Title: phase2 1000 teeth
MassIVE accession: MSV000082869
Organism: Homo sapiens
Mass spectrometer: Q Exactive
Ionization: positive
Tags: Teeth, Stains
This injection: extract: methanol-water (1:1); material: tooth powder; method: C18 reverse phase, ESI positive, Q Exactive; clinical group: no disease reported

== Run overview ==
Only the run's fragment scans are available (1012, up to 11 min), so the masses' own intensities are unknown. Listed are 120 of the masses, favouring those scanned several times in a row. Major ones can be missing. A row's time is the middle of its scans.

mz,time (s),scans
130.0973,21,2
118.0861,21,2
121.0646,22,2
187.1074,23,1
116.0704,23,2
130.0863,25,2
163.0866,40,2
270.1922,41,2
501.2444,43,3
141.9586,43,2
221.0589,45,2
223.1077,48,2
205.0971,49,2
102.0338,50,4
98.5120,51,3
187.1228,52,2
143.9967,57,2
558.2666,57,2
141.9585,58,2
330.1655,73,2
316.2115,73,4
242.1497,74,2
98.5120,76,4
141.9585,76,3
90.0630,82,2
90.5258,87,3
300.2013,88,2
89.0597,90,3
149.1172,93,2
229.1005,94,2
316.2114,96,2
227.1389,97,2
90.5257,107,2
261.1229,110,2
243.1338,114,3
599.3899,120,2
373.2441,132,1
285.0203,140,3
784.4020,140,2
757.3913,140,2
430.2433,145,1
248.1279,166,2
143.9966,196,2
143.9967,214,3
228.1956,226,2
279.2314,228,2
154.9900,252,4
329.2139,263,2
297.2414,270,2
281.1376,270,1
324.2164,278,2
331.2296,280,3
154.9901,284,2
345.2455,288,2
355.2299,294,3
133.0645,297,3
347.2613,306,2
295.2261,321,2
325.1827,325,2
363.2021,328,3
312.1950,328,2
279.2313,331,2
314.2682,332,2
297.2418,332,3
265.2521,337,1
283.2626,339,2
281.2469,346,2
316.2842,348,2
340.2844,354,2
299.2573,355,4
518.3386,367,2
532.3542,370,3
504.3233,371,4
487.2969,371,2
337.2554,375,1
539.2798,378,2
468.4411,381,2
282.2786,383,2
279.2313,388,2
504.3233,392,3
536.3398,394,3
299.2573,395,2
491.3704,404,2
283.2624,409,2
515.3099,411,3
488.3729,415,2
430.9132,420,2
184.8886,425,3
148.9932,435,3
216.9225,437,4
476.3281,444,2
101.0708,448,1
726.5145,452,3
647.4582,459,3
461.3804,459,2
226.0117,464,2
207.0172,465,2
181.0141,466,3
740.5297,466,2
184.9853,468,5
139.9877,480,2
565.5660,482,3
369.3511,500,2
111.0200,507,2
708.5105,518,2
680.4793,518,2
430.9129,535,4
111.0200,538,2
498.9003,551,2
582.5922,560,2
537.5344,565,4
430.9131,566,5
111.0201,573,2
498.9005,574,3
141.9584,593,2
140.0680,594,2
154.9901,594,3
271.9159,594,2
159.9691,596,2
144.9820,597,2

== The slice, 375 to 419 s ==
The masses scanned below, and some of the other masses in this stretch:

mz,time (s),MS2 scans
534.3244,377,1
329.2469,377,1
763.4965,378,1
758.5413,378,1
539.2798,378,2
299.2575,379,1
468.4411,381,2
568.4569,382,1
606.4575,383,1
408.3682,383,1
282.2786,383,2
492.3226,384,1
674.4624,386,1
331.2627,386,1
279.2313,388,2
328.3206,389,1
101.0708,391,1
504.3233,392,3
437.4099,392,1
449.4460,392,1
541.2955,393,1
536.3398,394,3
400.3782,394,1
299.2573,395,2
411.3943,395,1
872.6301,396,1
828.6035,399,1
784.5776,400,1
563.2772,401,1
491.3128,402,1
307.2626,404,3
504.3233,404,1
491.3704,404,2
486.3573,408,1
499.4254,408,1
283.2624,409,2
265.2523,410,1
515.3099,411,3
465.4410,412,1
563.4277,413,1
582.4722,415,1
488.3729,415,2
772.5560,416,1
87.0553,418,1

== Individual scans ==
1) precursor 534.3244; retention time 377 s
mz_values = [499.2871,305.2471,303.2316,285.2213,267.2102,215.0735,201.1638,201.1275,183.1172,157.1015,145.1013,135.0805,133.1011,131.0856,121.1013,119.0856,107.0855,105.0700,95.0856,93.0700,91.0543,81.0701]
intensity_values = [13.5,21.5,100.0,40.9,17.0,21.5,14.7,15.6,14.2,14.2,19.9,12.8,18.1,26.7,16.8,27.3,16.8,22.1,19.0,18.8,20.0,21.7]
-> The ion is best explained as C30H48NO5S+.
Peaks: m/z 81.0701 C6H9+; m/z 91.0543 C7H7+; m/z 93.0700 C7H9+; m/z 95.0856 C7H11+; m/z 105.0700 C8H9+; m/z 107.0855 C8H11+; m/z 119.0856 C9H11+; m/z 121.1013 C9H13+; m/z 131.0856 C10H11+; m/z 133.1011 C10H13+; m/z 135.0805 C9H11O+; m/z 145.1013 C11H13+; m/z 157.1015 C12H13+; m/z 183.1172 C14H15+; m/z 201.1275 C14H17O+; m/z 201.1638 C15H21+; m/z 215.0735 C10H15O3S+; m/z 267.2102 C20H27+; m/z 285.2213 C20H29O+; m/z 303.2316 C20H31O2+; m/z 305.2471 C20H33O2+; m/z 499.2871 C30H43O4S+ (H2O + NH3 lost)

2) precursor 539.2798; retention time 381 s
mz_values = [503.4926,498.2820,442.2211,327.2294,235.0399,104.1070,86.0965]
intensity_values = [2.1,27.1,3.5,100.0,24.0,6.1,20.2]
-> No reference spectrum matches. Formula: undetermined. By mass alone: 104.1070 C5H14NO+, 86.0965 C5H12N+. Commonly read as 86.0965 (leucine or isoleucine immonium), though other structures fit.

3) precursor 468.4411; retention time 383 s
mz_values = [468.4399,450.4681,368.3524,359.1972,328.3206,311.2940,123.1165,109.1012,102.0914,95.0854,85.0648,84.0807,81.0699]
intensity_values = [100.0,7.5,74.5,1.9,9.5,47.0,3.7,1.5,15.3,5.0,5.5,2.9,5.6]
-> [M+H]+ of C29H57NO3; a weak lead is CCCCCCCCCCCCCCCCCC(=O)OCCN1C(C)(C)CC(O)CC1(C)C or something close to it. Class: Fatty Acyls.
Peaks: m/z 81.0699 C6H9+; m/z 85.0648 C5H9O+; m/z 95.0854 C7H11+; m/z 102.0914 C5H12NO+; m/z 123.1165 C9H15+; m/z 311.2940 C20H39O2+; m/z 328.3206 C20H42NO2+; m/z 368.3524 C23H46NO2+; m/z 468.4399 C29H58NO3+ precursor

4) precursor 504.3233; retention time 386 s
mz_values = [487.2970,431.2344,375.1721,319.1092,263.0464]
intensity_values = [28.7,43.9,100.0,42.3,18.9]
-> Tentatively CC(C)(C)c1cc2c(c(C(C)(C)C)c1)OP(=O)(O)Oc1c(cc(C(C)(C)C)cc1C(C)(C)C)C2 (C29H43O4P, [M+NH4]+).
Peaks: m/z 263.0464 C13H12O4P+; m/z 319.1092 C17H20O4P+; m/z 375.1721 C21H28O4P+; m/z 431.2344 C25H36O4P+ (C4H11N lost); m/z 487.2970 C29H44O4P+ (NH3 lost)
Structure candidates for C29H43O4P [M+NH4]+, most likely first: CC(C)(C)c1cc2c(c(C(C)(C)C)c1)OP(=O)(O)Oc1c(cc(C(C)(C)C)cc1C(C)(C)C)C2: 63%; something else: 37%

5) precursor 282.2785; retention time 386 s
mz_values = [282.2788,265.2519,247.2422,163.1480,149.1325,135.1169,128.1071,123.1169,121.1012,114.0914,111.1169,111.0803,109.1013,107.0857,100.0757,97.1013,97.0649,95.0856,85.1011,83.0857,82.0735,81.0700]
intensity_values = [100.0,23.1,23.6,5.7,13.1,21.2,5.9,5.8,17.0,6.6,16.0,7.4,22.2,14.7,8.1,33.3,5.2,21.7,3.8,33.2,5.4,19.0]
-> Tentatively the lipid FA 18:1 amide (C18H35NO, [M+H]+).
Peaks: m/z 81.0700 C6H9+; m/z 83.0857 C6H11+; m/z 85.1011 C6H13+; m/z 95.0856 C7H11+; m/z 97.0649 C6H9O+; m/z 97.1013 C7H13+; m/z 100.0757 C5H10NO+; m/z 107.0857 C8H11+; m/z 109.1013 C8H13+; m/z 111.0803 C7H11O+; m/z 111.1169 C8H15+; m/z 114.0914 C6H12NO+; m/z 121.1012 C9H13+; m/z 123.1169 C9H15+; m/z 128.1071 C7H14NO+; m/z 135.1169 C10H15+; m/z 149.1325 C11H17+; m/z 247.2422 C18H31+ (H2O + NH3 lost); m/z 265.2519 C18H33O+ (NH3 lost); m/z 282.2788 C18H36NO+ precursor

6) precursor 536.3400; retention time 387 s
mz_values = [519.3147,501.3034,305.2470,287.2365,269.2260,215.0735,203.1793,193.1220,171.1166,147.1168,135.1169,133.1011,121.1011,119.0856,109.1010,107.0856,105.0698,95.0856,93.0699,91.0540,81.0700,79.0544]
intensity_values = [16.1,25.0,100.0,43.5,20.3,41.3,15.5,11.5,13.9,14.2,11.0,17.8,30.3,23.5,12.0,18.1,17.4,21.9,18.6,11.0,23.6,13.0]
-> Best ion formula, uncertain: C30H50NO5S+.
Peaks: m/z 79.0544 C6H7+; m/z 81.0700 C6H9+; m/z 91.0540 C7H7+; m/z 93.0699 C7H9+; m/z 95.0856 C7H11+; m/z 105.0698 C8H9+; m/z 107.0856 C8H11+; m/z 109.1010 C8H13+; m/z 119.0856 C9H11+; m/z 121.1011 C9H13+; m/z 133.1011 C10H13+; m/z 135.1169 C10H15+; m/z 147.1168 C11H15+; m/z 171.1166 C13H15+; m/z 193.1220 C12H17O2+; m/z 203.1793 C15H23+; m/z 215.0735 C10H15O3S+; m/z 269.2260 C20H29+; m/z 287.2365 C20H31O+; m/z 305.2470 C20H33O2+; m/z 501.3034 C30H45O4S+ (H2O + NH3 lost); m/z 519.3147 C30H47O5S+ (NH3 lost)

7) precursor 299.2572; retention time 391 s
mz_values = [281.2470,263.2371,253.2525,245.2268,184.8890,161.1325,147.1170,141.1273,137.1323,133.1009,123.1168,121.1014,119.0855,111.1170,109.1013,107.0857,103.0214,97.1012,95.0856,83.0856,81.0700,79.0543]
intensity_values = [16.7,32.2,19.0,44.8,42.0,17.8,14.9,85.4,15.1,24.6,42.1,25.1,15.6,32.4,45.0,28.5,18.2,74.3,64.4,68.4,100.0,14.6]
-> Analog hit: FA 18:2 | [M+H]+ | delta +18.0106 | +H2O. That gives C18H35O3+. The scaffold is a hypothesis.
Peaks: m/z 81.0700 C6H9+; m/z 83.0856 C6H11+; m/z 95.0856 C7H11+; m/z 97.1012 C7H13+; m/z 107.0857 C8H11+; m/z 109.1013 C8H13+; m/z 111.1170 C8H15+; m/z 119.0855 C9H11+; m/z 121.1014 C9H13+; m/z 123.1168 C9H15+; m/z 133.1009 C10H13+; m/z 137.1323 C10H17+; m/z 141.1273 C9H17O+; m/z 147.1170 C11H15+; m/z 161.1325 C12H17+; m/z 245.2268 C18H29+ (3 H2O lost); m/z 263.2371 C18H31O+ (2 H2O lost); m/z 281.2470 C18H33O2+ (H2O lost)

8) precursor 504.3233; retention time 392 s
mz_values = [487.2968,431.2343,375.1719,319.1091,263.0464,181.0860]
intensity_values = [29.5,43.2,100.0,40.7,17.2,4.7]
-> Tentatively CC(C)(C)c1cc2c(c(C(C)(C)C)c1)OP(=O)(O)Oc1c(cc(C(C)(C)C)cc1C(C)(C)C)C2 (C29H43O4P, [M+NH4]+).
Peaks: m/z 263.0464 C13H12O4P+; m/z 319.1091 C17H20O4P+; m/z 375.1719 C21H28O4P+; m/z 431.2343 C25H36O4P+ (C4H11N lost); m/z 487.2968 C29H44O4P+ (NH3 lost)
Structure candidates for C29H43O4P [M+NH4]+, most likely first: CC(C)(C)c1cc2c(c(C(C)(C)C)c1)OP(=O)(O)Oc1c(cc(C(C)(C)C)cc1C(C)(C)C)C2: 63%; something else: 37%

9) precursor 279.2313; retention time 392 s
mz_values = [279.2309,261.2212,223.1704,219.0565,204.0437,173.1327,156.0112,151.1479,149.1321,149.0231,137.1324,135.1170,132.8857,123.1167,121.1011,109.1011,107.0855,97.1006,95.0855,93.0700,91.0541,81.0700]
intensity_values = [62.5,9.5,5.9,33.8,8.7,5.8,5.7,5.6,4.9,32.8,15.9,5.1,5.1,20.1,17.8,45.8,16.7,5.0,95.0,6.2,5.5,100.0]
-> The ion is C18H31O2+. Class: Fatty Acyls.
Peaks: m/z 81.0700 C6H9+; m/z 91.0541 C7H7+; m/z 93.0700 C7H9+; m/z 95.0855 C7H11+; m/z 97.1006 C7H13+; m/z 107.0855 C8H11+; m/z 109.1011 C8H13+; m/z 121.1011 C9H13+; m/z 123.1167 C9H15+; m/z 135.1170 C10H15+; m/z 137.1324 C10H17+; m/z 149.1321 C11H17+; m/z 151.1479 C11H19+; m/z 261.2212 C18H29O+ (H2O lost); m/z 279.2309 C18H31O2+ precursor

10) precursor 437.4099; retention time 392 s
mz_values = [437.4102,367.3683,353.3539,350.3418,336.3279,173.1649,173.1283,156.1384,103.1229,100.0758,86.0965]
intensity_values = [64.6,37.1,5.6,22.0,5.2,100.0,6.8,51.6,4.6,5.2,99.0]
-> Best formula C27H52N2O2 as [M+H]+; not identified further.
Peaks: m/z 86.0965 C5H12N+; m/z 100.0758 C5H10NO+; m/z 103.1229 C5H15N2+; m/z 156.1384 C9H18NO+; m/z 173.1283 C8H17N2O2+; m/z 173.1649 C9H21N2O+; m/z 350.3418 C23H44NO+ (C4H9NO lost); m/z 353.3539 C22H45N2O+ (C5H8O lost); m/z 367.3683 C23H47N2O+ (C4H6O lost); m/z 437.4102 C27H53N2O2+ precursor

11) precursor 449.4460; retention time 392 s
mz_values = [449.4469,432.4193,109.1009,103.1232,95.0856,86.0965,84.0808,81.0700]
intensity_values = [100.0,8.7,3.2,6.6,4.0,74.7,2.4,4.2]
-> Best ion formula, uncertain: C29H57N2O+.
Peaks: m/z 81.0700 C6H9+; m/z 86.0965 C5H12N+; m/z 95.0856 C7H11+; m/z 103.1232 C5H15N2+; m/z 109.1009 C8H13+; m/z 432.4193 C29H54NO+ (NH3 lost); m/z 449.4469 C29H57N2O+ precursor

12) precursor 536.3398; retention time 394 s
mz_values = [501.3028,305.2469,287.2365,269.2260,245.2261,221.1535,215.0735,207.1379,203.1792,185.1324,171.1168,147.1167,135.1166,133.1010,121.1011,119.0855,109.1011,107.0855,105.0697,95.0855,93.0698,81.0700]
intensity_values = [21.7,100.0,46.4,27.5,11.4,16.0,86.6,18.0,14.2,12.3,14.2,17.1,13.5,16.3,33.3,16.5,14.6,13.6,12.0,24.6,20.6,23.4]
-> Best ion formula, uncertain: C30H50NO5S+.
Peaks: m/z 81.0700 C6H9+; m/z 93.0698 C7H9+; m/z 95.0855 C7H11+; m/z 105.0697 C8H9+; m/z 107.0855 C8H11+; m/z 109.1011 C8H13+; m/z 119.0855 C9H11+; m/z 121.1011 C9H13+; m/z 133.1010 C10H13+; m/z 135.1166 C10H15+; m/z 147.1167 C11H15+; m/z 171.1168 C13H15+; m/z 185.1324 C14H17+; m/z 203.1792 C15H23+; m/z 207.1379 C13H19O2+; m/z 215.0735 C10H15O3S+; m/z 221.1535 C14H21O2+; m/z 245.2261 C18H29+; m/z 269.2260 C20H29+; m/z 287.2365 C20H31O+; m/z 305.2469 C20H33O2+; m/z 501.3028 C30H45O4S+ (H2O + NH3 lost)

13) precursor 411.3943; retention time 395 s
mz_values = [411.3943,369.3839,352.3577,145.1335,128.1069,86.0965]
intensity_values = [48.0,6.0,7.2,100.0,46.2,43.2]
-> Likely formula C25H50N2O2 ([M+H]+, ion C25H51N2O2+).
Peaks: m/z 86.0965 C5H12N+; m/z 128.1069 C7H14NO+; m/z 145.1335 C7H17N2O+; m/z 352.3577 C23H46NO+ (C2H5NO lost); m/z 369.3839 C23H49N2O+ (C2H2O lost); m/z 411.3943 C25H51N2O2+ precursor
Structure candidates for C25H50N2O2 [M+H]+, most likely first: CCCCCCCCCCCCCCCCCC(=O)NCCCCCNC(C)=O (in silico): 21%; something else: 79%

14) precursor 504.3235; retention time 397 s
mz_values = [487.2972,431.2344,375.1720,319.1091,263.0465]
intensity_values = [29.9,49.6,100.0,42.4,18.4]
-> Tentatively CC(C)(C)c1cc2c(c(C(C)(C)C)c1)OP(=O)(O)Oc1c(cc(C(C)(C)C)cc1C(C)(C)C)C2 (C29H43O4P, [M+NH4]+).
Peaks: m/z 263.0465 C13H12O4P+; m/z 319.1091 C17H20O4P+; m/z 375.1720 C21H28O4P+; m/z 431.2344 C25H36O4P+ (C4H11N lost); m/z 487.2972 C29H44O4P+ (NH3 lost)
Structure candidates for C29H43O4P [M+NH4]+, most likely first: CC(C)(C)c1cc2c(c(C(C)(C)C)c1)OP(=O)(O)Oc1c(cc(C(C)(C)C)cc1C(C)(C)C)C2: 63%; something else: 37%

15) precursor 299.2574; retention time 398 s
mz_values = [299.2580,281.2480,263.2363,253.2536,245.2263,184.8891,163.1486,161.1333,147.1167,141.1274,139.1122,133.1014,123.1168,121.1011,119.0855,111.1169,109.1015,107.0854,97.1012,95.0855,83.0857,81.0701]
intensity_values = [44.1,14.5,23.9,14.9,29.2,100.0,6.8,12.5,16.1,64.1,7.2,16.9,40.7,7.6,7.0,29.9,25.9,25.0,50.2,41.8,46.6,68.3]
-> Likely formula C18H34O3 ([M+H]+, ion C18H35O3+).
Peaks: m/z 81.0701 C6H9+; m/z 83.0857 C6H11+; m/z 95.0855 C7H11+; m/z 97.1012 C7H13+; m/z 107.0854 C8H11+; m/z 109.1015 C8H13+; m/z 111.1169 C8H15+; m/z 119.0855 C9H11+; m/z 121.1011 C9H13+; m/z 123.1168 C9H15+; m/z 133.1014 C10H13+; m/z 139.1122 C9H15O+; m/z 141.1274 C9H17O+; m/z 147.1167 C11H15+; m/z 161.1333 C12H17+; m/z 163.1486 C12H19+; m/z 245.2263 C18H29+ (3 H2O lost); m/z 253.2536 C17H33O+ (CH2O2 lost); m/z 263.2363 C18H31O+ (2 H2O lost); m/z 281.2480 C18H33O2+ (H2O lost); m/z 299.2580 C18H35O3+ precursor
Structure candidates for C18H34O3 [M+H]+, most likely first: FA 18:1+1O, CCCCCCCCC1OC1CCCCCCCC(=O)O: 30%; 10-Oxooctadecanoic acid, CCCCCCCCC(=O)CCCCCCCCC(=O)O: 5%; 12-Oxooctadecanoic acid, CCCCCCC(=O)CCCCCCCCCCC(=O)O: 4%; something else: 61%

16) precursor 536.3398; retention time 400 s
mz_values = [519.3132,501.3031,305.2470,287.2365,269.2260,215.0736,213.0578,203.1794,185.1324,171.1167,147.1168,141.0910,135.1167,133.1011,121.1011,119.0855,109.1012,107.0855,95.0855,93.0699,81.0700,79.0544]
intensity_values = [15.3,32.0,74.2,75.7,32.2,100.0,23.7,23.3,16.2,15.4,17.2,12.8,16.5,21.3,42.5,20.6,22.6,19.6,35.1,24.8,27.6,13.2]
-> Best ion formula, uncertain: C30H50NO5S+.
Peaks: m/z 79.0544 C6H7+; m/z 81.0700 C6H9+; m/z 93.0699 C7H9+; m/z 95.0855 C7H11+; m/z 107.0855 C8H11+; m/z 109.1012 C8H13+; m/z 119.0855 C9H11+; m/z 121.1011 C9H13+; m/z 133.1011 C10H13+; m/z 135.1167 C10H15+; m/z 141.0910 C8H13O2+; m/z 147.1168 C11H15+; m/z 171.1167 C13H15+; m/z 185.1324 C14H17+; m/z 203.1794 C15H23+; m/z 213.0578 C10H13O3S+; m/z 215.0736 C10H15O3S+; m/z 269.2260 C20H29+; m/z 287.2365 C20H31O+; m/z 305.2470 C20H33O2+; m/z 501.3031 C30H45O4S+ (H2O + NH3 lost); m/z 519.3132 C30H47O5S+ (NH3 lost)

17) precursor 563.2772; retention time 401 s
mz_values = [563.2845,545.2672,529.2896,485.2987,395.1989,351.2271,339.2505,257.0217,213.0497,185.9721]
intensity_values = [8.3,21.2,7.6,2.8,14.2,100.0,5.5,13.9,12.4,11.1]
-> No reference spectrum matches. Tentative formulas, best first: C29H43N2O7S+ 0.68; C27H44N2NaO7S+ 0.14. The first would be C29H42N2O7S as [M+H]+. If C29H43N2O7S+: assigned product ions: 545.2672 C29H41N2O6S+, 529.2896 C29H41N2O7+, 351.2271 C19H31N2O4+, 257.0217 C9H9N2O5S+, 213.0497 C8H9N2O5+. Mass differences fit H2O to 545.2672.

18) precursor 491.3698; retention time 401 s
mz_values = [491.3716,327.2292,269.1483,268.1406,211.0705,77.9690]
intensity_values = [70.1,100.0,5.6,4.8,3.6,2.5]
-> Best ion formula, uncertain: C28H52NaO5+. This scan alone may not settle the call. Some main peaks are unassigned, so the spectrum may be mixed.

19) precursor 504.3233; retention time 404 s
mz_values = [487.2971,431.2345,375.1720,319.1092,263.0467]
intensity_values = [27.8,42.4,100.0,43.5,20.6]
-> Tentatively CC(C)(C)c1cc2c(c(C(C)(C)C)c1)OP(=O)(O)Oc1c(cc(C(C)(C)C)cc1C(C)(C)C)C2 (C29H43O4P, [M+NH4]+).
Peaks: m/z 263.0467 C13H12O4P+; m/z 319.1092 C17H20O4P+; m/z 375.1720 C21H28O4P+; m/z 431.2345 C25H36O4P+ (C4H11N lost); m/z 487.2971 C29H44O4P+ (NH3 lost)
Structure candidates for C29H43O4P [M+NH4]+, most likely first: CC(C)(C)c1cc2c(c(C(C)(C)C)c1)OP(=O)(O)Oc1c(cc(C(C)(C)C)cc1C(C)(C)C)C2: 63%; something else: 37%

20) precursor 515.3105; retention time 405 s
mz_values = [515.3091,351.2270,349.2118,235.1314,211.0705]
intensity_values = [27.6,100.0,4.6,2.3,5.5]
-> Best ion formula, uncertain: C29H43N2O6+.
Peaks: m/z 211.0705 C9H11N2O4+; m/z 349.2118 C19H29N2O4+; m/z 351.2270 C19H31N2O4+; m/z 515.3091 C29H43N2O6+ precursor

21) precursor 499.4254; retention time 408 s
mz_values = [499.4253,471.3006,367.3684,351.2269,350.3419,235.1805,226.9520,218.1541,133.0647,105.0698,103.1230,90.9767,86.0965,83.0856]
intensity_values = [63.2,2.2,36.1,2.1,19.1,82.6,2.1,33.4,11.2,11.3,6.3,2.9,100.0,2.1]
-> Likely formula C32H54N2O2 ([M+H]+, ion C32H55N2O2+).
Peaks: m/z 86.0965 C5H12N+; m/z 103.1230 C5H15N2+; m/z 105.0698 C8H9+; m/z 133.0647 C9H9O+; m/z 218.1541 C14H20NO+; m/z 235.1805 C14H23N2O+; m/z 350.3419 C23H44NO+; m/z 367.3684 C23H47N2O+; m/z 499.4253 C32H55N2O2+ precursor
Structure candidates for C32H54N2O2 [M+H]+, most likely first: CCCCCCCCC=CCCCCCCCC(=O)NCCCCCNC(=O)CCc1ccccc1 (in silico): 19%; something else: 81%

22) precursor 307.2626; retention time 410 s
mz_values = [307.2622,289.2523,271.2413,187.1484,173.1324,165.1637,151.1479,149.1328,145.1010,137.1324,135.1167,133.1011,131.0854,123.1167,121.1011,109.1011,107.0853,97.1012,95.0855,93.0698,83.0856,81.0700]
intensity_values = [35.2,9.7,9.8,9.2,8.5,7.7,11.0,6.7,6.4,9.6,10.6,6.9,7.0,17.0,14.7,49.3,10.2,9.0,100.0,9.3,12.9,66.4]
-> [M+H]+ of FA 20:3, C20H34O2; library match, given at the level the spectrum supports. Double-bond position and branching are not determined. (fatty acid).
Peaks: m/z 81.0700 C6H9+; m/z 83.0856 C6H11+; m/z 93.0698 C7H9+; m/z 95.0855 C7H11+; m/z 97.1012 C7H13+; m/z 107.0853 C8H11+; m/z 109.1011 C8H13+; m/z 121.1011 C9H13+; m/z 123.1167 C9H15+; m/z 131.0854 C10H11+; m/z 133.1011 C10H13+; m/z 135.1167 C10H15+; m/z 137.1324 C10H17+; m/z 145.1010 C11H13+; m/z 149.1328 C11H17+; m/z 151.1479 C11H19+; m/z 165.1637 C12H21+; m/z 271.2413 C20H31+ (2 H2O lost); m/z 289.2523 C20H33O+ (H2O lost); m/z 307.2622 C20H35O2+ precursor

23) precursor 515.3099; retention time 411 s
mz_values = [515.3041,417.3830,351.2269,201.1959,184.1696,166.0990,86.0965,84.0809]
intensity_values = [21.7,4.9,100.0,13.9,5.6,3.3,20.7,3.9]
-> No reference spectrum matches. Tentative formulas, best first: C29H43N2O6+ 0.28. By mass alone: 86.0965 C5H12N+. Commonly read as 86.0965 (leucine or isoleucine immonium), though other structures fit.

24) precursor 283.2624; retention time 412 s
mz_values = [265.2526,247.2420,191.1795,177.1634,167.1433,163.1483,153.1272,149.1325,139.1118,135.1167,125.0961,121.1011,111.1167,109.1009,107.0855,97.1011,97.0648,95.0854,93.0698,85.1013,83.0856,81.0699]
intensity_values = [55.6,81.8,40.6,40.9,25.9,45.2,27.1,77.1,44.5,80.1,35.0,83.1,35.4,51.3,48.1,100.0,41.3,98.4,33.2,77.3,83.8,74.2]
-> The ion is C18H35O2+.
Peaks: m/z 81.0699 C6H9+; m/z 83.0856 C6H11+; m/z 85.1013 C6H13+; m/z 93.0698 C7H9+; m/z 95.0854 C7H11+; m/z 97.0648 C6H9O+; m/z 97.1011 C7H13+; m/z 107.0855 C8H11+; m/z 109.1009 C8H13+; m/z 111.1167 C8H15+; m/z 121.1011 C9H13+; m/z 125.0961 C8H13O+; m/z 135.1167 C10H15+; m/z 139.1118 C9H15O+; m/z 149.1325 C11H17+; m/z 153.1272 C10H17O+; m/z 167.1433 C11H19O+; m/z 247.2420 C18H31+ (2 H2O lost); m/z 265.2526 C18H33O+ (H2O lost)

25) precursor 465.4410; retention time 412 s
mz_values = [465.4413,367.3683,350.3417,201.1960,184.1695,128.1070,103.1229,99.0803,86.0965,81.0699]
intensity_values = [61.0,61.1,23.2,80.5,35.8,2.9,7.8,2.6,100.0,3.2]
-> The ion is C29H57N2O2+.
Peaks: m/z 86.0965 C5H12N+; m/z 103.1229 C5H15N2+; m/z 184.1695 C11H22NO+; m/z 201.1960 C11H25N2O+; m/z 350.3417 C23H44NO+; m/z 367.3683 C23H47N2O+ (C6H10O lost); m/z 465.4413 C29H57N2O2+ precursor

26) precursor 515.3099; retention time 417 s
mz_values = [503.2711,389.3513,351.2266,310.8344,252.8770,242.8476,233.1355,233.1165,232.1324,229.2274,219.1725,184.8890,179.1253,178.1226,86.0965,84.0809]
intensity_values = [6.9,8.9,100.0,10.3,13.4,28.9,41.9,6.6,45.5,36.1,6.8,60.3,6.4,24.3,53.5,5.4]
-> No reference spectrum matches. Formula: undetermined. By mass alone: 86.0965 C5H12N+, 84.0809 C5H10N+. Commonly read as 86.0965 (leucine or isoleucine immonium), though other structures fit.

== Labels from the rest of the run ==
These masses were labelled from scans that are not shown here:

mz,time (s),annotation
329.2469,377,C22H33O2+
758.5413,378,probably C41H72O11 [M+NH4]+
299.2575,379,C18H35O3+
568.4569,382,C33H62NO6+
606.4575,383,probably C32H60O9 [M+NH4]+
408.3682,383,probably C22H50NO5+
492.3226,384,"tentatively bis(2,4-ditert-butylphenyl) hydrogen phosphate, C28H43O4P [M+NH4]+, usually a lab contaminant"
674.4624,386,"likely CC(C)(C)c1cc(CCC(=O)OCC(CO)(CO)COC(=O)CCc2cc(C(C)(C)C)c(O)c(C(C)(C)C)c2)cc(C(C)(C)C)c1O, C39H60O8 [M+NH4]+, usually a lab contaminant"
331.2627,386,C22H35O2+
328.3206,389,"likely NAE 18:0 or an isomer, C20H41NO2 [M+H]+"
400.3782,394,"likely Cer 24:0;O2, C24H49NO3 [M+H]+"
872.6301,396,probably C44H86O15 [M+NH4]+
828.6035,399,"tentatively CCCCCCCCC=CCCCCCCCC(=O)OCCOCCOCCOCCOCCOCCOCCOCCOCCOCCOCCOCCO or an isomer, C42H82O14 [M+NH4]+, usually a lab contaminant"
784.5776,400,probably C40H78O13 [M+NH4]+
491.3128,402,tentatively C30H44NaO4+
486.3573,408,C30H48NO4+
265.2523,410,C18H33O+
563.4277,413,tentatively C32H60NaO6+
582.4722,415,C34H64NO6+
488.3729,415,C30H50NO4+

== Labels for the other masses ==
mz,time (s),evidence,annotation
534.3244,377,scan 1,C30H48NO5S+
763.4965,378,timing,probably [M+Na]+ of the molecule that gives 758.5413 (C41H72O11)
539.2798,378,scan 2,unlabelled
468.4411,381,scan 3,"tentatively CCCCCCCCCCCCCCCCCC(=O)OCCN1C(C)(C)CC(O)CC1(C)C or an isomer, C29H57NO3 [M+H]+, usually a lab contaminant"
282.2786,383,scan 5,"tentatively FA 18:1 amide, C18H35NO [M+H]+, usually a lab contaminant"
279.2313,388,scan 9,C18H31O2+
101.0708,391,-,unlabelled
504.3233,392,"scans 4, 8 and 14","tentatively CC(C)(C)c1cc2c(c(C(C)(C)C)c1)OP(=O)(O)Oc1c(cc(C(C)(C)C)cc1C(C)(C)C)C2, C29H43O4P [M+NH4]+, usually a lab contaminant"
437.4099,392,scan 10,probably C27H52N2O2 [M+H]+
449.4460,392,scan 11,tentatively C29H57N2O+
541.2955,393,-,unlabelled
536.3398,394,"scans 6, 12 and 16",tentatively C30H50NO5S+
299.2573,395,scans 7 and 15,probably C18H34O3 [M+H]+
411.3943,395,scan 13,probably C25H50N2O2 [M+H]+
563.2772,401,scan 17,unlabelled
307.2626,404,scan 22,"putatively FA 20:3, C20H34O2 [M+H]+"
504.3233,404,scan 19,"tentatively CC(C)(C)c1cc2c(c(C(C)(C)C)c1)OP(=O)(O)Oc1c(cc(C(C)(C)C)cc1C(C)(C)C)C2, C29H43O4P [M+NH4]+, usually a lab contaminant"
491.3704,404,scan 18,tentatively C28H52NaO5+ (the spectrum may be mixed)
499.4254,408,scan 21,probably C32H54N2O2 [M+H]+
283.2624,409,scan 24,C18H35O2+
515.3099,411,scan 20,tentatively C29H43N2O6+
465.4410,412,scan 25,C29H57N2O2+
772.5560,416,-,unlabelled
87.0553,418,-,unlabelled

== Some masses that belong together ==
- At 378 s, 2 masses probably come from one molecule, C41H72O11: 758.5413 [M+NH4]+ and 763.4965 [M+Na]+.